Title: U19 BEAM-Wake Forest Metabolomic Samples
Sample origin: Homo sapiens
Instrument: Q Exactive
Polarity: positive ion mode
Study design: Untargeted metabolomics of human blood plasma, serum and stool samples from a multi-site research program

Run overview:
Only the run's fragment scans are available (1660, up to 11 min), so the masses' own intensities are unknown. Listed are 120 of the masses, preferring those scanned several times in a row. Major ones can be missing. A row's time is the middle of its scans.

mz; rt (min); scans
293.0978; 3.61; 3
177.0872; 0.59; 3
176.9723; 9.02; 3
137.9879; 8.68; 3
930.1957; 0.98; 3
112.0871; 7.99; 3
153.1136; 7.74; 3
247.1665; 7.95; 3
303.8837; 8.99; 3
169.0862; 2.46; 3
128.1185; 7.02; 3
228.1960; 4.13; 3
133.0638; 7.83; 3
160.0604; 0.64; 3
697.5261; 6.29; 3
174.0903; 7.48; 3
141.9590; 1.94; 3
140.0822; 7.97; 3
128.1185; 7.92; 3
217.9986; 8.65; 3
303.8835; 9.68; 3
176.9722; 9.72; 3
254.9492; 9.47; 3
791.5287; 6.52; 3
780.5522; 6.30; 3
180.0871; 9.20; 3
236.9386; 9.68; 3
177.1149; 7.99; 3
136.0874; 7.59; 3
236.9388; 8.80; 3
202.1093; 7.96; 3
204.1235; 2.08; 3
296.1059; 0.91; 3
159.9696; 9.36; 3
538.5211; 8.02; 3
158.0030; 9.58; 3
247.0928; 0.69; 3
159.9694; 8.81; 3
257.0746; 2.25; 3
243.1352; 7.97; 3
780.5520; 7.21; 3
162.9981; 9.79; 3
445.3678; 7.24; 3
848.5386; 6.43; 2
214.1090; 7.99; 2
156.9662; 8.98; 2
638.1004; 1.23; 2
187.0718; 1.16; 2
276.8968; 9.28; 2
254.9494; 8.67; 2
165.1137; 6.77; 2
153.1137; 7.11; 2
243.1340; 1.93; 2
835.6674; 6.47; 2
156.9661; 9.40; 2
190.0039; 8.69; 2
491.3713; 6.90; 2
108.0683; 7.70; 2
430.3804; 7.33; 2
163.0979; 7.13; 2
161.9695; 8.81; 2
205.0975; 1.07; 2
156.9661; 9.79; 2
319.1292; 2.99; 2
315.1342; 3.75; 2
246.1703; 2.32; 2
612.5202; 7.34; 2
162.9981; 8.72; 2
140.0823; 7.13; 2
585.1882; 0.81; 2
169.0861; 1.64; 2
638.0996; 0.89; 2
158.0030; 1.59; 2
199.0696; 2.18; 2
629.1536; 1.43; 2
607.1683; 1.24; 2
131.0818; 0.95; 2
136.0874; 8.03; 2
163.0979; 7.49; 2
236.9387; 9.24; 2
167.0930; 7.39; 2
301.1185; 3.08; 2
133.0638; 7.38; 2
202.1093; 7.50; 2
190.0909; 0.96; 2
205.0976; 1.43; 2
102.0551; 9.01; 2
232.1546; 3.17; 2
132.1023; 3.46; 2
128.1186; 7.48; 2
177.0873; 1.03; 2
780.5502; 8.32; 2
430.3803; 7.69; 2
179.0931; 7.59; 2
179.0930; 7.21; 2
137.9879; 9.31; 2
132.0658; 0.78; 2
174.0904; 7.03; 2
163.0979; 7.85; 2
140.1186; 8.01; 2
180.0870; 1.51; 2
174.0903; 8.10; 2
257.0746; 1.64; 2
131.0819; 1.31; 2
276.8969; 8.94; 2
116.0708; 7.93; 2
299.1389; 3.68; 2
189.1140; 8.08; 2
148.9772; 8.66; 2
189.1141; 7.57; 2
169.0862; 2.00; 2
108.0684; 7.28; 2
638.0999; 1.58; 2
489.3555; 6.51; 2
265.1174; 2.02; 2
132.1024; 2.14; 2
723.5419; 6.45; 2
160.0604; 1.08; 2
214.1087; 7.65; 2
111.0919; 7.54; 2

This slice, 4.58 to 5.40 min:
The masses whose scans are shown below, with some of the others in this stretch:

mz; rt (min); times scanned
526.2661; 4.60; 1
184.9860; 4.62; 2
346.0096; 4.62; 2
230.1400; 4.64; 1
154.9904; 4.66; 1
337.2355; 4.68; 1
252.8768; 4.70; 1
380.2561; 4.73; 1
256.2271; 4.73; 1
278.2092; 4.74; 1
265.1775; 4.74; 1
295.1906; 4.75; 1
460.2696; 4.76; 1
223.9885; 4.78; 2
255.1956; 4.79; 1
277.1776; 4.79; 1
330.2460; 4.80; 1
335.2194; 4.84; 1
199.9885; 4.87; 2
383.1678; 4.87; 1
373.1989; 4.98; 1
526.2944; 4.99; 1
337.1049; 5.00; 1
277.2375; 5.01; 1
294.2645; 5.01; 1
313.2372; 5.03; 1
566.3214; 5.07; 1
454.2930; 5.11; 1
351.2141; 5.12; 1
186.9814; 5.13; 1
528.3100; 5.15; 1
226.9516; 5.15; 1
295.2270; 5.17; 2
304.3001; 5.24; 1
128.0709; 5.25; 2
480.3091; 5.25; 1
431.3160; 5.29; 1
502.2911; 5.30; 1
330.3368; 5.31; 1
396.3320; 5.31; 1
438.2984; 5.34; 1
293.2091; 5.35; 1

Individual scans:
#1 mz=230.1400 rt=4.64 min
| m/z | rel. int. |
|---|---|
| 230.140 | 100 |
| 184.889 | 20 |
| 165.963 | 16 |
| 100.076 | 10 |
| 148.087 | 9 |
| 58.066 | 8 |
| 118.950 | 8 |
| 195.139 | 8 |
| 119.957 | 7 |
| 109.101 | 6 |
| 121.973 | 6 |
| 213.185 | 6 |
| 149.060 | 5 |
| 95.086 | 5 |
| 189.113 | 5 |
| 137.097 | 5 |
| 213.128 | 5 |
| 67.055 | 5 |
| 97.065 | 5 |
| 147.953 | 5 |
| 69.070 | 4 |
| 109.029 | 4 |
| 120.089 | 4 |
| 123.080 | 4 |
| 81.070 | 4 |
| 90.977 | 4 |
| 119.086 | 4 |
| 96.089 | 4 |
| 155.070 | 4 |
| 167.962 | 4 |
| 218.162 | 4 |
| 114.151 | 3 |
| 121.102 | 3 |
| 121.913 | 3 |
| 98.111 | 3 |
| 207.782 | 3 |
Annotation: Tentative composition C12H16N5+. The call may need more than this one scan.

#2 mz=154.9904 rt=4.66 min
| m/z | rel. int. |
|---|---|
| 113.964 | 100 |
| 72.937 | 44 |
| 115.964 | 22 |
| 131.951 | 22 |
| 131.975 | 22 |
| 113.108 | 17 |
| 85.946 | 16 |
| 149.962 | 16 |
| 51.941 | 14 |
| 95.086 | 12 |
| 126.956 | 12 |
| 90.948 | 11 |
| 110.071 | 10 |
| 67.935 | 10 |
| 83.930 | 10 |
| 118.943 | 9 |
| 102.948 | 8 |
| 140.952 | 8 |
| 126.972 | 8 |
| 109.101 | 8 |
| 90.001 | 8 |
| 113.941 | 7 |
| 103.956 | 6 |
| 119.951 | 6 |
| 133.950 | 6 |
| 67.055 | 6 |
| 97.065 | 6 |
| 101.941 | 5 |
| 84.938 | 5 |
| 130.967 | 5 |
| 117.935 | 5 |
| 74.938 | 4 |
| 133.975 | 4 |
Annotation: Reads as inorganic or metal-containing ion. (p = 0.80)

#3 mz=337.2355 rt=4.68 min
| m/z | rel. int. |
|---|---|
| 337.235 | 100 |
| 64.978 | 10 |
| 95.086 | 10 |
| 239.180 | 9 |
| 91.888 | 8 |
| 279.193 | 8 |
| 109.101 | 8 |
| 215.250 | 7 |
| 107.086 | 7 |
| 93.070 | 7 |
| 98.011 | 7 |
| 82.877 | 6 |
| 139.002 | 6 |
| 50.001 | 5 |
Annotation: Tentative composition C18H34NaO4+. This scan alone may not settle the call.

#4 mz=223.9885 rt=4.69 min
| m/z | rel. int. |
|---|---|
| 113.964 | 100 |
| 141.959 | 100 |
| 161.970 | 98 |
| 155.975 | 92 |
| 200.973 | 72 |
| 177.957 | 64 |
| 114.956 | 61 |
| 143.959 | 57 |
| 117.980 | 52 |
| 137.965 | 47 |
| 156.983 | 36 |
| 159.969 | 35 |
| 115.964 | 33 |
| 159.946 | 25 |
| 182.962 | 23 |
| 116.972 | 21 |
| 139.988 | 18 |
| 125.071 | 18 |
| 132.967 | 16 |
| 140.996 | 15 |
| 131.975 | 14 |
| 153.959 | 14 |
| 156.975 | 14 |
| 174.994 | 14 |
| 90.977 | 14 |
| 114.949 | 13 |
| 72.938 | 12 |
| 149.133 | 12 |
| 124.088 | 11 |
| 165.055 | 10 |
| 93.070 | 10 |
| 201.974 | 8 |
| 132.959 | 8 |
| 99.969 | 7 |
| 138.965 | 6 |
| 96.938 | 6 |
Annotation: Reads as inorganic or metal-containing ion. (p = 0.80)

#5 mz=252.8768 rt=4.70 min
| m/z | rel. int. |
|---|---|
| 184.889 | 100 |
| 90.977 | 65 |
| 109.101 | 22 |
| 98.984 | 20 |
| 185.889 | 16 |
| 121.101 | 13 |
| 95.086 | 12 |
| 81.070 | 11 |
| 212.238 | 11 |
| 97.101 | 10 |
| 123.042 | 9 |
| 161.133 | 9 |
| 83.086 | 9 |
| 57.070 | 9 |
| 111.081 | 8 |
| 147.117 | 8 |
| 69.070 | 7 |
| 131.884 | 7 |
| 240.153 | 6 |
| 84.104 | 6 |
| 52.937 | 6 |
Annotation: Reads as inorganic or metal-containing ion. This scan alone may not settle the call. (p = 0.78)

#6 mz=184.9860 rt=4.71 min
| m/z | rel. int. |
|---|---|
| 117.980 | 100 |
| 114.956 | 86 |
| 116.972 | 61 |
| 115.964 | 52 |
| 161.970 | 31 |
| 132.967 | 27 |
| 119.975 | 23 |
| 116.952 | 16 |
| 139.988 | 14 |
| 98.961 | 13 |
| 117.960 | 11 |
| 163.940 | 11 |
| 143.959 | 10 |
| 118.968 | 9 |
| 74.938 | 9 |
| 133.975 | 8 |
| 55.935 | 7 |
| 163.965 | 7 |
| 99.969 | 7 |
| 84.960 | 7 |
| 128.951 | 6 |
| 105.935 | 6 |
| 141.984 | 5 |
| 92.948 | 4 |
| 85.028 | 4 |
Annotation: Reads as inorganic or metal-containing ion. (p = 0.80)

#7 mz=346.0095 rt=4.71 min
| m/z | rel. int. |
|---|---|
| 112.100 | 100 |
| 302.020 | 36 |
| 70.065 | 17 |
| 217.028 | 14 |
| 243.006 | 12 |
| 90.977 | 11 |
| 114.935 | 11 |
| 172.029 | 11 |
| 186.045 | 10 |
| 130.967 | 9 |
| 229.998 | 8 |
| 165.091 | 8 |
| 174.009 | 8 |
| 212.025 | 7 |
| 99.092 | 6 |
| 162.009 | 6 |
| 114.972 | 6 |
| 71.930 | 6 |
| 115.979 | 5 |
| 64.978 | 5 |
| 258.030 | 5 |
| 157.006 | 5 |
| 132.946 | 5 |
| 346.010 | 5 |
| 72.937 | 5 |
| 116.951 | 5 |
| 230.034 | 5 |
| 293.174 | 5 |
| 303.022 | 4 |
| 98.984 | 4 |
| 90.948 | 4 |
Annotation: Likely iron adduct ion: FeC10H14N2O8+. This scan alone may not settle the call. (p = 0.70)

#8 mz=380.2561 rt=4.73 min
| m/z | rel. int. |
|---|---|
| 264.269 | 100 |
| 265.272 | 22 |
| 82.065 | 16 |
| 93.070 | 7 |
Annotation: Likely the lipid SPBP 18:1;O2 (C18H38NO5P, [M+H]+). Much of the strong signal is not assigned to this ion.

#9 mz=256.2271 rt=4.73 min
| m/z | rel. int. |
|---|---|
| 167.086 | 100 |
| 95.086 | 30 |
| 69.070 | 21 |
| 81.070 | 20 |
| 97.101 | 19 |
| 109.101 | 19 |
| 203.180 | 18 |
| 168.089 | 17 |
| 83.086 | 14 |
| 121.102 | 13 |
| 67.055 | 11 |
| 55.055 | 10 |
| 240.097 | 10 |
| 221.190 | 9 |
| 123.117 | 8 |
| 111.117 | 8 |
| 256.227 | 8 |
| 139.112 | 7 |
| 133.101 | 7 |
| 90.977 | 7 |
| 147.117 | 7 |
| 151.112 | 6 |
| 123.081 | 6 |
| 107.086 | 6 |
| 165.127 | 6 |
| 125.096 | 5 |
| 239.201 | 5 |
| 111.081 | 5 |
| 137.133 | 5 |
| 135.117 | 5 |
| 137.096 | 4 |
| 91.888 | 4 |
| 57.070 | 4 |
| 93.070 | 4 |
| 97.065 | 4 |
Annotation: C15H30NO2+; most likely C15H26O2 as [M+NH4]+. No structure assigned. This scan alone may not settle the call. (p = 0.76).
Peaks: 55.055 C4H7+; 57.070 C4H9+; 67.055 C5H7+; 69.070 C5H9+; 81.070 C6H9+; 83.086 C6H11+; 93.070 C7H9+; 95.086 C7H11+; 97.065 C6H9O+; 97.101 C7H13+; 107.086 C8H11+; 109.101 C8H13+; 111.081 C7H11O+; 111.117 C8H15+; 121.102 C9H13+; 123.081 C8H11O+; 123.117 C9H15+; 125.096 C8H13O+; 133.101 C10H13+; 135.117 C10H15+; 137.096 C9H13O+; 137.133 C10H17+; 139.112 C9H15O+; 203.180 C15H23+ (2 H2O + NH3 lost); 221.190 C15H25O+ (H2O + NH3 lost); 239.201 C15H27O2+ (NH3 lost); 256.227 precursor

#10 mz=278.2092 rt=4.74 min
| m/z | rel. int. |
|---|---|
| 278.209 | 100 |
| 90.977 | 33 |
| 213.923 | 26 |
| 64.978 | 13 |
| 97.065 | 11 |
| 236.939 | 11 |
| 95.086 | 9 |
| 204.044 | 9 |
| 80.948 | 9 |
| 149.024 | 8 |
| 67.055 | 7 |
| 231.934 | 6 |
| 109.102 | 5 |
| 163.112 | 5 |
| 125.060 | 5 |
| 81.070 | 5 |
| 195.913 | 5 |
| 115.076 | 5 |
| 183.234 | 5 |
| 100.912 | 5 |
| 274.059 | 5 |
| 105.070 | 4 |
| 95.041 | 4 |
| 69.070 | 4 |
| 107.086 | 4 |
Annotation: Composition C15H29NNaO2+; not identified further. This ion alone may not settle the call.

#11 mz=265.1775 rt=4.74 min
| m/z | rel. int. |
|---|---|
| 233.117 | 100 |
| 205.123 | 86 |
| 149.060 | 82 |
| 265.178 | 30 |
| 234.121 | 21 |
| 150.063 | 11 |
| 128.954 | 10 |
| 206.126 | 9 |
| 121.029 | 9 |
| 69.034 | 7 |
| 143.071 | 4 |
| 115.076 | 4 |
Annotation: Composition C14H26NaO3+; not identified further. This ion alone may not settle the call. Much of the strong signal is not assigned to this ion.

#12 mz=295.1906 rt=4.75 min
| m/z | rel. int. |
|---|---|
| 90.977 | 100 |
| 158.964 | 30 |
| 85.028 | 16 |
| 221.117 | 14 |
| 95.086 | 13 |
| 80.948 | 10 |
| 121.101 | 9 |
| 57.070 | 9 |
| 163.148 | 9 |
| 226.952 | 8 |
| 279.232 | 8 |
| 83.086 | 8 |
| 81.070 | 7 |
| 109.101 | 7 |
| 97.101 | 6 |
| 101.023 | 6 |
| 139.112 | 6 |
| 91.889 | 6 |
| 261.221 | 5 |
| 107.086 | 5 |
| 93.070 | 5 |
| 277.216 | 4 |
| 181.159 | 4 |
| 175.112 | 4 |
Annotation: Composition C17H27O4+; not identified further. This scan alone may not settle the call. Much of the strong signal is not assigned to this ion.

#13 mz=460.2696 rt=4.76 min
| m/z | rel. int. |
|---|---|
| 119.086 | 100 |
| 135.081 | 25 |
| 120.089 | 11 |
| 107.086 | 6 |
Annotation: Low-mass fragments fit 135.081 C9H11O+, 119.086 C9H11+, 107.086 C8H11+. No confident formula. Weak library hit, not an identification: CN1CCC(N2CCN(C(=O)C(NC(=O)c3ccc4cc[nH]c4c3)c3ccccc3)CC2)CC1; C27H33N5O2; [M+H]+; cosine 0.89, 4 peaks.

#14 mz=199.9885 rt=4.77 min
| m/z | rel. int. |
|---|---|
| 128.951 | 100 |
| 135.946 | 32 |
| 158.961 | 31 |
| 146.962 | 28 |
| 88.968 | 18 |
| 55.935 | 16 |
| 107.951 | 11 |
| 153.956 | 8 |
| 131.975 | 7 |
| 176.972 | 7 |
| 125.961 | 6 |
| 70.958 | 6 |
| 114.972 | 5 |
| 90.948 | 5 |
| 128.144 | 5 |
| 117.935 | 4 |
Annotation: Reads as inorganic or metal-containing ion. (p = 0.80)

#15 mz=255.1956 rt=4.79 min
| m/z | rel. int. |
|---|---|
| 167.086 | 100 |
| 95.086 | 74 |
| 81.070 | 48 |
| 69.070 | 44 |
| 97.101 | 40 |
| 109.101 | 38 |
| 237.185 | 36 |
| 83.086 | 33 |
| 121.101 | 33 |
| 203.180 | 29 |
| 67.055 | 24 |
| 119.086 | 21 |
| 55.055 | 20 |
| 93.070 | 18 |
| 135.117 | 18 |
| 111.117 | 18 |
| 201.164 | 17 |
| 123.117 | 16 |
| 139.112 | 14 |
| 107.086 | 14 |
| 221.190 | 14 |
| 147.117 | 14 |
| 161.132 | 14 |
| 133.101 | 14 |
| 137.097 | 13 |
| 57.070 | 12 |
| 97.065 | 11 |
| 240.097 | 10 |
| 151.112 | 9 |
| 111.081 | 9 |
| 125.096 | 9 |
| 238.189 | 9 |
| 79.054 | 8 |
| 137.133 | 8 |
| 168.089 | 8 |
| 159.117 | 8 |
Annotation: Composition C15H27O3+; not identified further. (p = 1.00).
Peaks: 55.055 C4H7+; 57.070 C4H9+; 67.055 C5H7+; 69.070 C5H9+; 79.054 C6H7+; 81.070 C6H9+; 83.086 C6H11+; 93.070 C7H9+; 95.086 C7H11+; 97.065 C6H9O+; 97.101 C7H13+; 107.086 C8H11+; 109.101 C8H13+; 111.081 C7H11O+; 111.117 C8H15+; 119.086 C9H11+; 121.101 C9H13+; 123.117 C9H15+; 125.096 C8H13O+; 133.101 C10H13+; 135.117 C10H15+; 137.097 C9H13O+; 137.133 C10H17+; 139.112 C9H15O+; 151.112 C10H15O+; 159.117 C12H15+; 161.132 C12H17+; 201.164 C15H21+ (3 H2O lost); 237.185 C15H25O2+ (H2O lost)

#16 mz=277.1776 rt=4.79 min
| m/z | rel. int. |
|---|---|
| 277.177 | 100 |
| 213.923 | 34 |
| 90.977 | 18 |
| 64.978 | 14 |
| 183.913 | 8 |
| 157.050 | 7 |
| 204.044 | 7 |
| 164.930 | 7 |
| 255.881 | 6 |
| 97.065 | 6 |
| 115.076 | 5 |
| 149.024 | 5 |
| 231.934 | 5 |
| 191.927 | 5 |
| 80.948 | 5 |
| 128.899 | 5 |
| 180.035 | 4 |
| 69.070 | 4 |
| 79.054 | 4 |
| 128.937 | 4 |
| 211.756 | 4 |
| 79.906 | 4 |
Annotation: Composition C15H26NaO3+; not identified further. This ion alone may not settle the call.

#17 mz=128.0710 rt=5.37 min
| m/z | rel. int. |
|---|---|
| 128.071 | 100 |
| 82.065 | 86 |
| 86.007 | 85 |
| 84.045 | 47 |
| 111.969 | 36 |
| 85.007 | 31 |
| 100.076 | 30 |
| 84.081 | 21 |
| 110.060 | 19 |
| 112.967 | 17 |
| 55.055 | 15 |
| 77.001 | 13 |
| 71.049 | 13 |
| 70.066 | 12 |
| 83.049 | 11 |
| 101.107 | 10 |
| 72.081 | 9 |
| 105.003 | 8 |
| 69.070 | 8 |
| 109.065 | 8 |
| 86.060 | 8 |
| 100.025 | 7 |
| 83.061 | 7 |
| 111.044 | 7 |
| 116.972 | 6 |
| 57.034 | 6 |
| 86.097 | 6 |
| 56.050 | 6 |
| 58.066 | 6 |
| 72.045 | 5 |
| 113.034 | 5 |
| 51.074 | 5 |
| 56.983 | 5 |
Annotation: Composition C6H10NO2+; not identified further. (p = 1.00).
Possible structures for C6H11NO3 [M+H-H2O]+ (probability): 0.07 Allysine, NC(CCCC=O)C(=O)O; 0.04 5-oxo-norleucine, CC(=O)CCC(N)C(=O)O; 0.04 4-amino-5-oxohexanoic acid, CC(=O)C(N)CCC(=O)O; 0.85 other
Peaks: 55.055 C4H7+ (C2H3NO2 lost); 56.050 C3H6N+ (C3H4O2 lost); 57.034 C3H5O+ (C3H5NO lost); 58.066 C3H8N+ (C3H2O2 lost); 69.070 C5H9+ (CHNO2 lost); 70.066 C4H8N+ (C2H2O2 lost); 71.049 C4H7O+ (C2H3NO lost); 72.045 C3H6NO+ (C3H4O lost); 72.081 C4H10N+ (C2O2 lost); 82.065 C5H8N+ (CH2O2 lost); 83.049 C5H7O+ (CH3NO lost); 84.045 C4H6NO+ (C2H4O lost); 84.081 C5H10N+ (CO2 lost); 86.060 C4H8NO+ (C2H2O lost); 100.076 C5H10NO+ (CO lost); 110.060 C6H8NO+ (H2O lost); 111.044 C6H7O2+ (NH3 lost); 128.071 precursor

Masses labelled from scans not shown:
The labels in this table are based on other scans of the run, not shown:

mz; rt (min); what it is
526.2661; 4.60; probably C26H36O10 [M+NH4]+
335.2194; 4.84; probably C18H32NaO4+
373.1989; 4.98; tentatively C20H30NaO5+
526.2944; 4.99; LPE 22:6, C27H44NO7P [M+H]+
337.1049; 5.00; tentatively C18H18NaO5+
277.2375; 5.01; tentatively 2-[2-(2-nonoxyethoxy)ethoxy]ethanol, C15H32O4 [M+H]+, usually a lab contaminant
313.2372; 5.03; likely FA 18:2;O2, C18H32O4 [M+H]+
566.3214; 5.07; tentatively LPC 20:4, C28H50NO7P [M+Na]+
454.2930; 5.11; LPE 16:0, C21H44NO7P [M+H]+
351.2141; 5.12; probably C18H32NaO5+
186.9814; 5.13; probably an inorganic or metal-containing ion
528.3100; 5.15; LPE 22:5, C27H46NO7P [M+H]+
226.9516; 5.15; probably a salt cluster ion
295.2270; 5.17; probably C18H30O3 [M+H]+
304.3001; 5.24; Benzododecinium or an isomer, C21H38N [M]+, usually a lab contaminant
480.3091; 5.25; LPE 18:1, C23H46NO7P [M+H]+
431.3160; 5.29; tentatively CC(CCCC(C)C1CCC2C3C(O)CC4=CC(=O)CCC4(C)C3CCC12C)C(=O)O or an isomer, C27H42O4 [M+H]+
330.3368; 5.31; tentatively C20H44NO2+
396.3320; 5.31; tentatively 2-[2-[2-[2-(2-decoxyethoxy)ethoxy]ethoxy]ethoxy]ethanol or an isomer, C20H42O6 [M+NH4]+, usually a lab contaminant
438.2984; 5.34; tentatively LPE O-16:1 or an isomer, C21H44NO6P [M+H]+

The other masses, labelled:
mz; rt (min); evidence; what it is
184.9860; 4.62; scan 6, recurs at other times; probably an inorganic or metal-containing ion (perhaps background, or a peak's tail)
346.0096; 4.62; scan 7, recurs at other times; probably an iron adduct ion (perhaps background, or a peak's tail)
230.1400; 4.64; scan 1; tentatively C12H16N5+
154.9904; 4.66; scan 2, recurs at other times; probably an inorganic or metal-containing ion (perhaps background, or a peak's tail)
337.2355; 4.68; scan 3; tentatively C18H34NaO4+
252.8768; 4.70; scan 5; probably an inorganic or metal-containing ion
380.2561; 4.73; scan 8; likely SPBP 18:1;O2, C18H38NO5P [M+H]+ (the spectrum may be mixed)
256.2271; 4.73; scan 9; probably C15H26O2 [M+NH4]+
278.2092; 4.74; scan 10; probably C15H29NNaO2+
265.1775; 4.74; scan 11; probably C14H26NaO3+ (the spectrum may be mixed)
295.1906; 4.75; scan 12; probably C17H27O4+ (the spectrum may be mixed)
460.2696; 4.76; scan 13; unlabelled
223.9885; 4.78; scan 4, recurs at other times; probably an inorganic or metal-containing ion (perhaps background, or a peak's tail)
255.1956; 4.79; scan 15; C15H27O3+
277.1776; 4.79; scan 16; probably C15H26NaO3+
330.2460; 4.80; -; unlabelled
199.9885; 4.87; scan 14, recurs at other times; probably an inorganic or metal-containing ion (perhaps background, or a peak's tail)
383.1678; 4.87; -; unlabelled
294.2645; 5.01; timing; probably [M+NH4]+ of the molecule that gives 277.2375 (tentatively 2-[2-(2-nonoxyethoxy)ethoxy]ethanol), usually a lab contaminant
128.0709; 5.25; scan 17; C6H10NO2+
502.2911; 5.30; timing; probably [M+Na]+ of the molecule that gives 480.3091 (LPE 18:1)
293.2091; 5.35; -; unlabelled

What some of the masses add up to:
- At 5.01 min, 2 masses probably come from one molecule, tentatively 2-[2-(2-nonoxyethoxy)ethoxy]ethanol (C15H32O4), usually a lab contaminant: 277.2375 [M+H]+ and 294.2645 [M+NH4]+.
- At 5.25 min, 2 masses probably come from one molecule, LPE 18:1 (C23H46NO7P): 480.3091 [M+H]+ and 502.2911 [M+Na]+.